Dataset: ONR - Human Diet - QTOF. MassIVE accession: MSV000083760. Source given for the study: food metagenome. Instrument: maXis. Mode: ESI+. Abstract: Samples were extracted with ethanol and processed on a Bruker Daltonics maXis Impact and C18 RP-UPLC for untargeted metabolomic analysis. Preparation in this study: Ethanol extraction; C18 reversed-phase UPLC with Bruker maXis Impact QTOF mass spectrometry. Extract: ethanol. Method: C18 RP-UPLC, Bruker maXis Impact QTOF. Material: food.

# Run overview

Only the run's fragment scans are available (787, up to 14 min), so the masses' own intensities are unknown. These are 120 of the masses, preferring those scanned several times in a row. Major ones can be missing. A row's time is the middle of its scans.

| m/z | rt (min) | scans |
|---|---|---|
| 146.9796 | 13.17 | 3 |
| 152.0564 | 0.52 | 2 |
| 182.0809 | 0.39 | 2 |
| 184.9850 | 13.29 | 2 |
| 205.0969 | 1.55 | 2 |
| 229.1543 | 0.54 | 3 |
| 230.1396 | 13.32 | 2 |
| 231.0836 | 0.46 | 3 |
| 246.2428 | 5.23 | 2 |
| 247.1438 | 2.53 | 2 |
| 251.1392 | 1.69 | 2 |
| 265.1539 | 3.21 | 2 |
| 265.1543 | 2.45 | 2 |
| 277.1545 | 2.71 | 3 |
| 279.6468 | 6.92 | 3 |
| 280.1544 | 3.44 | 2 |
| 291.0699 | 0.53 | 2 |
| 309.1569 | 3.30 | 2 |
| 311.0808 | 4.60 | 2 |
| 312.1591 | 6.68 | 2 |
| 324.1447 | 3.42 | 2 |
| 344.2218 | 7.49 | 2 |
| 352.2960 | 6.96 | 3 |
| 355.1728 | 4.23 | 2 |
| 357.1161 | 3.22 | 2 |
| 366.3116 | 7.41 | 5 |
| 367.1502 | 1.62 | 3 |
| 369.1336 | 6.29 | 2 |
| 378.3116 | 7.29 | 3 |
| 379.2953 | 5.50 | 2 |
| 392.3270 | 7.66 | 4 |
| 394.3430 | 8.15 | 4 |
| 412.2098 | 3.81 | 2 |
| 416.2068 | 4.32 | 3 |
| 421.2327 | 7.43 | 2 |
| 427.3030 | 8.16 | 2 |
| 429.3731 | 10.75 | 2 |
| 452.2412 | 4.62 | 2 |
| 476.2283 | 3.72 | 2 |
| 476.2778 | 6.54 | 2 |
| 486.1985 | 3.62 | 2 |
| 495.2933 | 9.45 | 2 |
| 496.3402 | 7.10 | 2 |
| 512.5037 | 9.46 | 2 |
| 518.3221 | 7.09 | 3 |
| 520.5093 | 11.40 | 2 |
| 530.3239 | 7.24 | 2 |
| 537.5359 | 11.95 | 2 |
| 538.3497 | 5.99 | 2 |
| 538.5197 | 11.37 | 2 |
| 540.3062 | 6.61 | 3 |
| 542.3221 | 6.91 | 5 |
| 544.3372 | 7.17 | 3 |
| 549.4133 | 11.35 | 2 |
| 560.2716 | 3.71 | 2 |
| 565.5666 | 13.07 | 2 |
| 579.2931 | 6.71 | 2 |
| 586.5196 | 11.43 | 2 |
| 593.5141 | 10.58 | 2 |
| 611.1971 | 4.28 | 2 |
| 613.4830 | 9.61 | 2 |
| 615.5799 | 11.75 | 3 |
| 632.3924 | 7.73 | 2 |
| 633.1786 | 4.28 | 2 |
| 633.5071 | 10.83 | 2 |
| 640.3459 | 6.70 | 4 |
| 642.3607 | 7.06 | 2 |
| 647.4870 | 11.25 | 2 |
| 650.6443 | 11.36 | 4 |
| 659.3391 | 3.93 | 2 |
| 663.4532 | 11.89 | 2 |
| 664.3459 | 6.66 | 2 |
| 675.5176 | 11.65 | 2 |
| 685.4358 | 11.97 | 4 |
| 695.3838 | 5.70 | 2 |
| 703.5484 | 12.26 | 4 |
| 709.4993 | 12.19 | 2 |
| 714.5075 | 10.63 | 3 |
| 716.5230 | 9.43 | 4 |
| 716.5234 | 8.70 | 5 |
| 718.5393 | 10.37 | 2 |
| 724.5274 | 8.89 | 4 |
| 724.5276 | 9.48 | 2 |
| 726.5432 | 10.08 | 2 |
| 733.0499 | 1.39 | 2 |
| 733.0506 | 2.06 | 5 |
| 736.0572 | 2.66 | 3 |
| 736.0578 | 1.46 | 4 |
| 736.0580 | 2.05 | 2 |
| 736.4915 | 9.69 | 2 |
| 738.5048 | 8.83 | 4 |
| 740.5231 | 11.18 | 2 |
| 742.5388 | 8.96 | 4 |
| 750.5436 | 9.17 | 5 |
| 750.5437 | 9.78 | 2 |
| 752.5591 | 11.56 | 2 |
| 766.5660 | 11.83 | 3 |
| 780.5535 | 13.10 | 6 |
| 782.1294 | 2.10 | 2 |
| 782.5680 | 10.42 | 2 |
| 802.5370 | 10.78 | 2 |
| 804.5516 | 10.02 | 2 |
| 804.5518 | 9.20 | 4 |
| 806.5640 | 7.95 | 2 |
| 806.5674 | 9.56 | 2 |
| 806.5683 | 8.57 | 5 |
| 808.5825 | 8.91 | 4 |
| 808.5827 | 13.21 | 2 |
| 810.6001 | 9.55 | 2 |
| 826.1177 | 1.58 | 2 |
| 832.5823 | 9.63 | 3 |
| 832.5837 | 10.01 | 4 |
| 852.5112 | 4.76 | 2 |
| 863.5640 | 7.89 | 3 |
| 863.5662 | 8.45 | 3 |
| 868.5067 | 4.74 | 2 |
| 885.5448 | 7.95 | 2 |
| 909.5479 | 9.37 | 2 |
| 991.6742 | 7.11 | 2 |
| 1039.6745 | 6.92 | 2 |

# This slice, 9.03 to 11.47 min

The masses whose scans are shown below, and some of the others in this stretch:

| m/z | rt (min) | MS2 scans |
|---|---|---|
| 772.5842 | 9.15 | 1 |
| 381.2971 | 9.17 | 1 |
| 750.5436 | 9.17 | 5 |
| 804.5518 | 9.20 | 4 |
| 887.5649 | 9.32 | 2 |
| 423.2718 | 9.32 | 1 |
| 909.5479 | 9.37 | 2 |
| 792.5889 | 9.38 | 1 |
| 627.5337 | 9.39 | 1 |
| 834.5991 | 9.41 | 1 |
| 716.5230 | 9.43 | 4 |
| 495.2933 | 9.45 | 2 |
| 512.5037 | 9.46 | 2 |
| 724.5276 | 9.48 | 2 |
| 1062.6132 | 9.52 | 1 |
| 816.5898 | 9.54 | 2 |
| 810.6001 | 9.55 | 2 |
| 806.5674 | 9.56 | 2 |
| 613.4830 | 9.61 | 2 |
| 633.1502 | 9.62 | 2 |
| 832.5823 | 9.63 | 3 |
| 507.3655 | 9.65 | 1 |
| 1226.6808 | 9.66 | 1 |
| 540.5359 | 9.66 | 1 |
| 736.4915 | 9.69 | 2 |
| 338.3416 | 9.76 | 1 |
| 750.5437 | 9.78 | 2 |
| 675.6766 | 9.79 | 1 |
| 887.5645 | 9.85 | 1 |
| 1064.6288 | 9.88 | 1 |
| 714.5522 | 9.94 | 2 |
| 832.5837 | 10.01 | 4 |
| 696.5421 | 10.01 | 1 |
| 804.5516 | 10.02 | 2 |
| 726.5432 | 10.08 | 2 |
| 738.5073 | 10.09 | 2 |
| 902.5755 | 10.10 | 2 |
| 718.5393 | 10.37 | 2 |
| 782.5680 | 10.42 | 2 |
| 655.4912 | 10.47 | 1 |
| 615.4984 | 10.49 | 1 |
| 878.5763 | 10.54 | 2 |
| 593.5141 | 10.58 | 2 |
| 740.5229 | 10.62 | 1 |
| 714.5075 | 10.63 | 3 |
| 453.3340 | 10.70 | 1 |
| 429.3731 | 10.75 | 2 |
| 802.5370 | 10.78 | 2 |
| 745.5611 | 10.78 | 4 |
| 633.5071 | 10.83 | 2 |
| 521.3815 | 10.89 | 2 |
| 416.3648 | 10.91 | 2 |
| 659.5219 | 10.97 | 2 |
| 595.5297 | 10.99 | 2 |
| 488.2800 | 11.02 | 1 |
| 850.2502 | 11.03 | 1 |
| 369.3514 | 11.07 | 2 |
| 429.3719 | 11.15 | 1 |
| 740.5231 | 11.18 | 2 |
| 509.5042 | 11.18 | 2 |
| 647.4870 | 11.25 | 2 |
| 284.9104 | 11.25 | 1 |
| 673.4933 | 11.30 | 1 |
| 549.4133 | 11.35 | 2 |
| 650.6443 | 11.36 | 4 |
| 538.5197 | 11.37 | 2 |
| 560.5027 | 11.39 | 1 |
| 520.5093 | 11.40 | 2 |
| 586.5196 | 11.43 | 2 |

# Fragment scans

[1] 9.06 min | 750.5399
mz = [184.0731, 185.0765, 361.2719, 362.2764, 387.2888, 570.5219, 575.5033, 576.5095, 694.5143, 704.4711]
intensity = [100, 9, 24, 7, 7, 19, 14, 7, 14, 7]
Composition C43H77NO7P+; not identified further. Class: Glycerophospholipids.
Annotated peaks: m/z 184.0731 C5H15NO4P+; m/z 361.2719 C23H37O3+; m/z 387.2888 C25H39O3+; m/z 570.5219 C38H68NO2+; m/z 575.5033 C37H67O4+; m/z 694.5143 C40H73NO6P+

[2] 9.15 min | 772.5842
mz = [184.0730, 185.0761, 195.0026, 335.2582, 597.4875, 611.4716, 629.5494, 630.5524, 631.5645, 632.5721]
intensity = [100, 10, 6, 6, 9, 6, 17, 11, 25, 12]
Composition C43H83NO8P+; not identified further. Class: Glycerophospholipids.
Annotated peaks: m/z 184.0730 C5H15NO4P+; m/z 335.2582 C21H35O3+; m/z 629.5494 C41H73O4+; m/z 631.5645 C41H75O4+; m/z 632.5721 C37H79NO4P+

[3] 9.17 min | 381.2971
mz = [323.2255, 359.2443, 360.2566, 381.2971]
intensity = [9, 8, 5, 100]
Composition C21H42NaO4+; not identified further. This ion alone may not settle the call.

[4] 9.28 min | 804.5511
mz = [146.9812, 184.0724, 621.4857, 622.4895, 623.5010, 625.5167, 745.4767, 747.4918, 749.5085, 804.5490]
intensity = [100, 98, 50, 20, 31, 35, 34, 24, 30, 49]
Composition C44H80NNaO8P+; not identified further. Class: Glycerophospholipids.
Annotated peaks: m/z 146.9812 C2H5NaO4P+; m/z 745.4767 C41H71NaO8P+; m/z 747.4918 C41H73NaO8P+; m/z 804.5490 C44H80NNaO8P+ (precursor)

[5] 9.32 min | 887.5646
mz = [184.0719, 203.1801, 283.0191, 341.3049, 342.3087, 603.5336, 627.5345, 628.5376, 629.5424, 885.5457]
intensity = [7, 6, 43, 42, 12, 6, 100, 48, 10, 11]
Likely formula C45H85O13P ([M+Na]+, ion C45H85NaO13P+). Class: Glycerophospholipids. A better scan would help confirm this.
Annotated peaks: m/z 203.1801 C15H23+; m/z 283.0191 C6H13NaO9P+; m/z 341.3049 C21H41O3+; m/z 627.5345 C41H71O4+

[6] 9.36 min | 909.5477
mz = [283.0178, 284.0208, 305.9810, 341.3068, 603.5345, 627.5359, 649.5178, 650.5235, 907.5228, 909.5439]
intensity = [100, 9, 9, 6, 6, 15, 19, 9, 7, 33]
Appears at about the same time as scan 5, and the two masses fit one molecule, C45H85O13P, as [M+Na]+ there and [M+2Na-H]+ here. Without that clue: Likely formula C47H83O13P ([M+Na]+, ion C47H83NaO13P+). Class: Glycerophospholipids.
Annotated peaks: m/z 283.0178 C6H13NaO9P+; m/z 603.5345 C39H71O4+; m/z 627.5359 C41H71O4+; m/z 909.5439 C47H83NaO13P+ (precursor)

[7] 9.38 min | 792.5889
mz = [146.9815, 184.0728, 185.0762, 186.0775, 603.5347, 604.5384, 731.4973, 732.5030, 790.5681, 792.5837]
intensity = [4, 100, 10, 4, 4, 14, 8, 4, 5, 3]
Likely formula C46H82NO7P ([M+H]+, ion C46H83NO7P+). Class: Glycerophospholipids.
Annotated peaks: m/z 184.0728 C5H15NO4P+; m/z 603.5347 C39H71O4+; m/z 792.5837 C46H83NO7P+ (precursor)

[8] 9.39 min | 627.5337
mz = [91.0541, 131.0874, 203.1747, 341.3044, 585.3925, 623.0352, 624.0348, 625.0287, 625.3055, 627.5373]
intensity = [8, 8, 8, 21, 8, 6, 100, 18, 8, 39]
Fragments with one fitting formula: 91.0541 C7H7+.

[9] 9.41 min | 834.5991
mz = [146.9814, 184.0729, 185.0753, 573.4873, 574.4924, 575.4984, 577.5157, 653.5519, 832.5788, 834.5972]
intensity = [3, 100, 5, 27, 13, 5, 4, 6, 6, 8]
Likely formula C48H84NO8P ([M+H]+, ion C48H85NO8P+). Class: Glycerophospholipids.
Annotated peaks: m/z 184.0729 C5H15NO4P+; m/z 573.4873 C37H65O4+; m/z 577.5157 C37H69O4+; m/z 834.5972 C48H85NO8P+ (precursor)

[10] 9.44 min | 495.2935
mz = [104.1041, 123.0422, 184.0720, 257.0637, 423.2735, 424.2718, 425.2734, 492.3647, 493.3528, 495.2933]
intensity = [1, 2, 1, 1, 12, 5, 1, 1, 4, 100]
Best ion formula, uncertain: C25H44NaO8+.
Annotated peaks: m/z 123.0422 C5H8NaO2+; m/z 257.0637 C9H14NaO7+; m/z 423.2735 C24H39O6+; m/z 495.2933 C25H44NaO8+ (precursor)

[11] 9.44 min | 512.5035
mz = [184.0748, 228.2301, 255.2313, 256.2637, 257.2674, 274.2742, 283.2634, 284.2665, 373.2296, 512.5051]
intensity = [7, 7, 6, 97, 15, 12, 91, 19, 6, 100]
Composition C32H66NO3+; not identified further. Class: Fatty Acyls.
Annotated peaks: m/z 255.2313 C16H31O2+; m/z 256.2637 C16H34NO+; m/z 274.2742 C16H36NO2+; m/z 283.2634 C18H35O2+; m/z 512.5051 C32H66NO3+ (precursor)

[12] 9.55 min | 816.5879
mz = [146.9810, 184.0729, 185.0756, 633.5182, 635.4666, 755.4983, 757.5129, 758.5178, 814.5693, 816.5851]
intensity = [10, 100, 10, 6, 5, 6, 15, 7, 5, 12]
Best ion formula, uncertain: C46H84NNaO7P+. Class: Glycerophospholipids.
Annotated peaks: m/z 146.9810 C2H5NaO4P+; m/z 757.5129 C43H75NaO7P+; m/z 816.5851 C46H84NNaO7P+ (precursor)

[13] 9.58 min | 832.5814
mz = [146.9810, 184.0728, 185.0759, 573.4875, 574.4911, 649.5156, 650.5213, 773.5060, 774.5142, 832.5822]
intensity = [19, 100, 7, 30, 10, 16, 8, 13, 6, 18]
Best ion formula, uncertain: C46H84NNaO8P+. Class: Glycerophospholipids.
Annotated peaks: m/z 146.9810 C2H5NaO4P+; m/z 573.4875 C37H65O4+; m/z 773.5060 C43H75NaO8P+; m/z 832.5822 C46H84NNaO8P+ (precursor)

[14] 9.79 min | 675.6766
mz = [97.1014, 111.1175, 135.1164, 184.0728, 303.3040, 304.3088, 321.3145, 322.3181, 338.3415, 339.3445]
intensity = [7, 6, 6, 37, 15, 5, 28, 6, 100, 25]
The ion at 338.3415 would be the monomer if this is a proton-bound dimer. Fragments with one fitting formula: 135.1164 C10H15+, 97.1014 C7H13+.

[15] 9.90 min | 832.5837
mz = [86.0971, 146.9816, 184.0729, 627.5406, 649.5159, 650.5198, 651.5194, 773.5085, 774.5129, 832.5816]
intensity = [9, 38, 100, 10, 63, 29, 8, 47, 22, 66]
Best ion formula, uncertain: C46H84NNaO8P+. Class: Glycerophospholipids.
Annotated peaks: m/z 86.0971 C5H12N+; m/z 146.9816 C2H5NaO4P+; m/z 773.5085 C43H75NaO8P+; m/z 832.5816 C46H84NNaO8P+ (precursor)

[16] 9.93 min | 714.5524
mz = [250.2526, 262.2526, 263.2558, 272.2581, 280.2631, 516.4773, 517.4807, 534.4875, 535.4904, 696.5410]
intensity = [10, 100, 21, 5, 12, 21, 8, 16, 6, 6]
A weak lead: HexCer 34:2;O3, C40H75NO9, [M+H]+.
Annotated peaks: m/z 250.2526 C17H32N+; m/z 262.2526 C18H32N+; m/z 272.2581 C16H34NO2+; m/z 280.2631 C18H34NO+; m/z 516.4773 C34H62NO2+; m/z 534.4875 C34H64NO3+; m/z 696.5410 C40H74NO8+

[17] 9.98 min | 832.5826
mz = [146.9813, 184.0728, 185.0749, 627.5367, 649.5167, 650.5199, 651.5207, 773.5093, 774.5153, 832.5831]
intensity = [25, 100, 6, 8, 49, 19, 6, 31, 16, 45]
Best ion formula, uncertain: C46H84NNaO8P+. Class: Glycerophospholipids.
Annotated peaks: m/z 146.9813 C2H5NaO4P+; m/z 773.5093 C43H75NaO8P+; m/z 774.5153 C43H76NaO8P+•; m/z 832.5831 C46H84NNaO8P+ (precursor)

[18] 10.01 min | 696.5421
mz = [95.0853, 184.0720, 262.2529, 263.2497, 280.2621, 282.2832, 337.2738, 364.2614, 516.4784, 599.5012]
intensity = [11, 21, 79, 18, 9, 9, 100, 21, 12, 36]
Comes out with scan 16, and together they fit one molecule, C40H75NO9, as [M+H]+ there and [M+H-H2O]+ here. From this scan alone: A weak lead: HexCer 34:3;O2, C40H73NO8, [M+H]+.
Annotated peaks: m/z 95.0853 C7H11+; m/z 262.2529 C18H32N+; m/z 280.2621 C18H34NO+; m/z 337.2738 C21H37O3+; m/z 364.2614 C25H34NO+; m/z 516.4784 C34H62NO2+; m/z 599.5012 C39H67O4+

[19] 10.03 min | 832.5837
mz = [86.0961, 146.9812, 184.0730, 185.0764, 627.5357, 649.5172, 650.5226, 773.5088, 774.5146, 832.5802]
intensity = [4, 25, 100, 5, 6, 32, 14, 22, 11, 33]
Best ion formula, uncertain: C46H84NNaO8P+. Class: Glycerophospholipids.
Annotated peaks: m/z 86.0961 C5H12N+; m/z 146.9812 C2H5NaO4P+; m/z 627.5357 C41H71O4+; m/z 773.5088 C43H75NaO8P+; m/z 774.5146 C43H76NaO8P+•; m/z 832.5802 C46H84NNaO8P+ (precursor)

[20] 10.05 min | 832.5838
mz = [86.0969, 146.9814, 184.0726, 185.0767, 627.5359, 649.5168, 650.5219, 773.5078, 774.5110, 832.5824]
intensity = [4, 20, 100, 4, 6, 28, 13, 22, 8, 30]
Best ion formula, uncertain: C46H84NNaO8P+. Class: Glycerophospholipids.
Annotated peaks: m/z 86.0969 C5H12N+; m/z 146.9814 C2H5NaO4P+; m/z 773.5078 C43H75NaO8P+; m/z 832.5824 C46H84NNaO8P+ (precursor)

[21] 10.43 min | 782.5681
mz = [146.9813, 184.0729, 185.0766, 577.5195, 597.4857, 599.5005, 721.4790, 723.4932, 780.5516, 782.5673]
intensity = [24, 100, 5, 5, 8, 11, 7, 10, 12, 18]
Best ion formula, uncertain: C42H82NNaO8P+. Class: Glycerophospholipids.
Annotated peaks: m/z 146.9813 C2H5NaO4P+; m/z 577.5195 C37H69O4+; m/z 723.4932 C39H73NaO8P+; m/z 782.5673 C42H82NNaO8P+ (precursor)

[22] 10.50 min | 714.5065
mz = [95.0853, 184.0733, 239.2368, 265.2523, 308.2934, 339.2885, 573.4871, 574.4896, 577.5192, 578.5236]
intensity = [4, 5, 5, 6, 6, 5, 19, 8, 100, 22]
Best ion formula, uncertain: C39H73NO8P+.
Annotated peaks: m/z 184.0733 C5H15NO4P+; m/z 239.2368 C16H31O+; m/z 265.2523 C18H33O+; m/z 308.2934 C20H38NO+; m/z 339.2885 C21H39O3+; m/z 573.4871 C37H65O4+; m/z 577.5192 C37H69O4+

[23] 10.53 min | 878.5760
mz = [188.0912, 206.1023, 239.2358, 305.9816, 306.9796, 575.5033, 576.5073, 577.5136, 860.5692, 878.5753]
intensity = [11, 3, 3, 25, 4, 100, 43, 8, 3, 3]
[M+H]+ of C45H84NO13P; a weak lead is CCCCCC=CCC=CCCCCCCCC(=O)OC(COC(=O)CCCCCCCCCCCCCCC)COP(=O)(O)OCCNCC1(O)OCC(O)C(O)C1O or something close to it. Class: Glycerophospholipids.
Annotated peaks: m/z 188.0912 C8H14NO4+; m/z 575.5033 C37H67O4+; m/z 878.5753 C45H85NO13P+ (precursor)

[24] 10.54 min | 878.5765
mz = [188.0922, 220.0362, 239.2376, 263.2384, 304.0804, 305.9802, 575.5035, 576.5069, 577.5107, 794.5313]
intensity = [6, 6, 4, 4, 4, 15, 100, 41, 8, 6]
[M+H]+ of C45H84NO13P; a weak lead is CCCCCC=CCC=CCCCCCCCC(=O)OC(COC(=O)CCCCCCCCCCCCCCC)COP(=O)(O)OCCNCC1(O)OCC(O)C(O)C1O or something close to it. Class: Glycerophospholipids.
Annotated peaks: m/z 188.0922 C8H14NO4+; m/z 220.0362 C7H11NO5P+; m/z 575.5035 C37H67O4+; m/z 794.5313 C44H77NO9P+

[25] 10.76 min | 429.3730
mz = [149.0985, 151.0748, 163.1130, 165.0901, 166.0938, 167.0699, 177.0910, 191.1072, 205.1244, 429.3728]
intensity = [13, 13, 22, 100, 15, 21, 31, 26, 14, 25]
Composition C29H49O2+; not identified further. A better scan would help confirm this.
Annotated peaks: m/z 151.0748 C9H11O2+; m/z 165.0901 C10H13O2+; m/z 177.0910 C11H13O2+; m/z 191.1072 C12H15O2+; m/z 429.3728 C29H49O2+ (precursor)

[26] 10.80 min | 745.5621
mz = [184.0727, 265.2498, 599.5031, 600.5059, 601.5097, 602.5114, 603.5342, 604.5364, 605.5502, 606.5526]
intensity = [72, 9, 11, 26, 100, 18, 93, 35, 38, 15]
Precursor loses C6H10O4 to 599.5031.

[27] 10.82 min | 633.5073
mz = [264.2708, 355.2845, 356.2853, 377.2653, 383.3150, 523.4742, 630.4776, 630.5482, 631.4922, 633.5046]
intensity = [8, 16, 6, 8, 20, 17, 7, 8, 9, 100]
Likely formula C37H70O6 ([M+Na]+, ion C37H70NaO6+).

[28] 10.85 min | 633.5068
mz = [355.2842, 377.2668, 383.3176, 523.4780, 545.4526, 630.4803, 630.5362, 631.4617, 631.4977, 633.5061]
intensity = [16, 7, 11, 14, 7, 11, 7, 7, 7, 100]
Composition C37H70NaO6+; not identified further. A better scan would help confirm this.

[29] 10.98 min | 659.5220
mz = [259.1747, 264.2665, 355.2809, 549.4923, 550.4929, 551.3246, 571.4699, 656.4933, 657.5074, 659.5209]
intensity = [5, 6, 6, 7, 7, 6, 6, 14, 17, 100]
Best ion formula, uncertain: C39H72NaO6+.

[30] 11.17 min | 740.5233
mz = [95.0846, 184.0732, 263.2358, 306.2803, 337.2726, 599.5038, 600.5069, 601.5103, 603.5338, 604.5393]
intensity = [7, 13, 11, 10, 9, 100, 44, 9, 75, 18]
Best ion formula, uncertain: C41H75NO8P+. Class: Glycerophospholipids.
Annotated peaks: m/z 95.0846 C7H11+; m/z 184.0732 C5H15NO4P+; m/z 263.2358 C18H31O+; m/z 337.2726 C21H37O3+; m/z 599.5038 C39H67O4+; m/z 603.5338 C39H71O4+

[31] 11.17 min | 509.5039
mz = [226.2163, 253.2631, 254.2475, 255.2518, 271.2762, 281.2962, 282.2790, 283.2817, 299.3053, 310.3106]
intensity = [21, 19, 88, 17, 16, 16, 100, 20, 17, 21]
[M+H]+ of C32H64N2O2; a weak lead is N-[2-(tetradecanoylamino)ethyl]hexadecanamide, CCCCCCCCCCCCCCCC(=O)NCCNC(=O)CCCCCCCCCCCCC or something close to it. Class: Fatty Acyls.
Annotated peaks: m/z 226.2163 C14H28NO+; m/z 253.2631 C16H33N2+; m/z 254.2475 C16H32NO+; m/z 282.2790 C18H36NO+; m/z 299.3053 C18H39N2O+; m/z 310.3106 C20H40NO+

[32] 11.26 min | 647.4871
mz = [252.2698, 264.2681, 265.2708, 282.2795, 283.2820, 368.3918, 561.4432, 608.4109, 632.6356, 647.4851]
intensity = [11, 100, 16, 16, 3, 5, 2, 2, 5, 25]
Best ion formula, uncertain: C37H68NaO7+. A better scan would help confirm this. Some main peaks are unassigned, so the spectrum may be mixed.

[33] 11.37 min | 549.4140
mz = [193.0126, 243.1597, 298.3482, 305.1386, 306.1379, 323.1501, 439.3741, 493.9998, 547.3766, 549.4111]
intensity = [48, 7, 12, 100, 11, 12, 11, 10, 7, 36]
Best ion formula, uncertain: C31H58NaO6+. A better scan would help confirm this. Some main peaks are unassigned, so the spectrum may be mixed.

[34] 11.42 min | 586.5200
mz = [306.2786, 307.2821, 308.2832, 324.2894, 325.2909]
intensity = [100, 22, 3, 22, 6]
Likely formula C38H67NO3 ([M+H]+, ion C38H68NO3+). Class: Fatty Acyls.
Annotated peaks: m/z 306.2786 C20H36NO+; m/z 324.2894 C20H38NO2+
Structure candidates for C38H67NO3 [M+H]+, most likely first: CCCCCC=CCC=CCCCCCCCC(=O)NCCOC(=O)CCCCCCCC=CCC=CCCCCC (in silico) (17%); CCCCCC=CCC=CCCCCCCCC(=O)N(CCO)C(=O)CCCCCCCC=CCC=CCCCCC (14%); not listed (69%)

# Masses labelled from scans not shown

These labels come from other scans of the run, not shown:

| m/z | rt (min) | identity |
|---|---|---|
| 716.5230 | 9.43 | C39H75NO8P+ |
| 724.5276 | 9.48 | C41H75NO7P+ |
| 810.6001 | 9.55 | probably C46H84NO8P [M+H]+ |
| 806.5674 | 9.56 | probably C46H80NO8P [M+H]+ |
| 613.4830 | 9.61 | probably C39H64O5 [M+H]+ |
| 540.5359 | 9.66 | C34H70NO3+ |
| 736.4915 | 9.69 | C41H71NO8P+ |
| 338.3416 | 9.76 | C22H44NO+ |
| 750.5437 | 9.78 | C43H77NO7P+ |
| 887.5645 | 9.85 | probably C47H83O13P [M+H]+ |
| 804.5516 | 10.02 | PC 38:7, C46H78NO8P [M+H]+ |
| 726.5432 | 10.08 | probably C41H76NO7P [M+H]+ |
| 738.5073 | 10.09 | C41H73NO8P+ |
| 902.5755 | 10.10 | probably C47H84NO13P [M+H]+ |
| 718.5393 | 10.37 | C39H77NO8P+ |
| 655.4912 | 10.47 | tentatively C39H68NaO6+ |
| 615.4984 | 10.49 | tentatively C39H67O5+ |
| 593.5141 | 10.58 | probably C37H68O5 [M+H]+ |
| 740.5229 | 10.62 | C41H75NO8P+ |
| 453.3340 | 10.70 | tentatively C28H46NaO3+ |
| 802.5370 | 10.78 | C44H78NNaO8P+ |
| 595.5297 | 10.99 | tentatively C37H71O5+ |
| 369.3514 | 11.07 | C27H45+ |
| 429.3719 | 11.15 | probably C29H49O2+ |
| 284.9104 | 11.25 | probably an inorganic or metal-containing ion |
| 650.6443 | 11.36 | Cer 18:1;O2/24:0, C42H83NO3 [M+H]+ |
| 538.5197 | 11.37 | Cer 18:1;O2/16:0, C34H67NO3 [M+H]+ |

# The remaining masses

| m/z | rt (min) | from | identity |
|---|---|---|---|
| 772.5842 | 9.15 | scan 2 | C43H83NO8P+ |
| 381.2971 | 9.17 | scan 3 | probably C21H42NaO4+ |
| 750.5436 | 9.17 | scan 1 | C43H77NO7P+ |
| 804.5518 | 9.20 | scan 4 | C44H80NNaO8P+ |
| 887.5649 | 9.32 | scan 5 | probably C45H85O13P [M+Na]+ |
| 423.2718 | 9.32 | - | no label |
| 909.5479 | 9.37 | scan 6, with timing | probably C47H83O13P [M+Na]+, though it may just be [M+2Na-H]+ of the molecule that gives 887.5649 (C45H85O13P) |
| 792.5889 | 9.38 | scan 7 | probably C46H82NO7P [M+H]+ |
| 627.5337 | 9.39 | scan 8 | no label |
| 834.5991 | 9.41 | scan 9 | probably C48H84NO8P [M+H]+ |
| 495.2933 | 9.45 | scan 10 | tentatively C25H44NaO8+ |
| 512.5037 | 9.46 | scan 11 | C32H66NO3+ |
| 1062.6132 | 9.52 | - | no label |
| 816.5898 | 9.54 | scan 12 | tentatively C46H84NNaO7P+ |
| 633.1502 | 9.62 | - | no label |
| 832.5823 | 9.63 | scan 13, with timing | probably [M+Na]+ of the molecule that gives 810.6001 (C46H84NO8P) |
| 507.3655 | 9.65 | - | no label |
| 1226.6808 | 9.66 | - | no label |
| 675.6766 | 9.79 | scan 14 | no label |
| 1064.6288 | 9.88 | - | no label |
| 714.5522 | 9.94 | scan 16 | tentatively HexCer 34:2;O3, C40H75NO9 [M+H]+ |
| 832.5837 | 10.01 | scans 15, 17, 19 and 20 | tentatively C46H84NNaO8P+ |
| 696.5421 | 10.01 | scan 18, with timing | tentatively HexCer 34:3;O2, C40H73NO8 [M+H]+, though it may just be [M+H-H2O]+ of the molecule that gives 714.5522 (tentatively HexCer 34:2;O3) |
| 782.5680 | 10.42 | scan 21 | tentatively C42H82NNaO8P+ |
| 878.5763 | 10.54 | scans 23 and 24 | tentatively CCCCCC=CCC=CCCCCCCCC(=O)OC(COC(=O)CCCCCCCCCCCCCCC)COP(=O)(O)OCCNCC1(O)OCC(O)C(O)C1O or an isomer, C45H84NO13P [M+H]+ |
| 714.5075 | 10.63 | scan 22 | tentatively C39H73NO8P+ |
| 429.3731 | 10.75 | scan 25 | probably C29H49O2+ |
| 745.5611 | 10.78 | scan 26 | no label |
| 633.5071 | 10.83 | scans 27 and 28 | probably C37H70O6 [M+Na]+ |
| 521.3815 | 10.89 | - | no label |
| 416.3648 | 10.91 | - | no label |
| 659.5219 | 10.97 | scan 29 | tentatively C39H72NaO6+ |
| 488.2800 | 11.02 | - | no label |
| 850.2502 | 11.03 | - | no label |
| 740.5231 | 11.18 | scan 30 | tentatively C41H75NO8P+ |
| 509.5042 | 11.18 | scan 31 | tentatively N-[2-(tetradecanoylamino)ethyl]hexadecanamide or an isomer, C32H64N2O2 [M+H]+, usually a lab contaminant |
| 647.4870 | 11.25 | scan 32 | tentatively C37H68NaO7+ (the spectrum may be mixed) |
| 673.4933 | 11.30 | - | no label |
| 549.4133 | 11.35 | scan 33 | tentatively C31H58NaO6+ (the spectrum may be mixed) |
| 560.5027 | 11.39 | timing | probably [M+Na]+ of the molecule that gives 538.5197 (Cer 18:1;O2/16:0) |
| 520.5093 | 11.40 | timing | probably [M+H-H2O]+ of the molecule that gives 538.5197 (Cer 18:1;O2/16:0) |
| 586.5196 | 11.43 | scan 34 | probably C38H67NO3 [M+H]+ |

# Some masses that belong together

- At 9.55 min, 2 masses probably come from one molecule, C46H84NO8P: 810.6001 [M+H]+ and 832.5823 [M+Na]+.
- At 11.37 min, 3 masses probably come from one molecule, Cer 18:1;O2/16:0 (C34H67NO3): 538.5197 [M+H]+, 560.5027 [M+Na]+ and 520.5093 [M+H-H2O]+.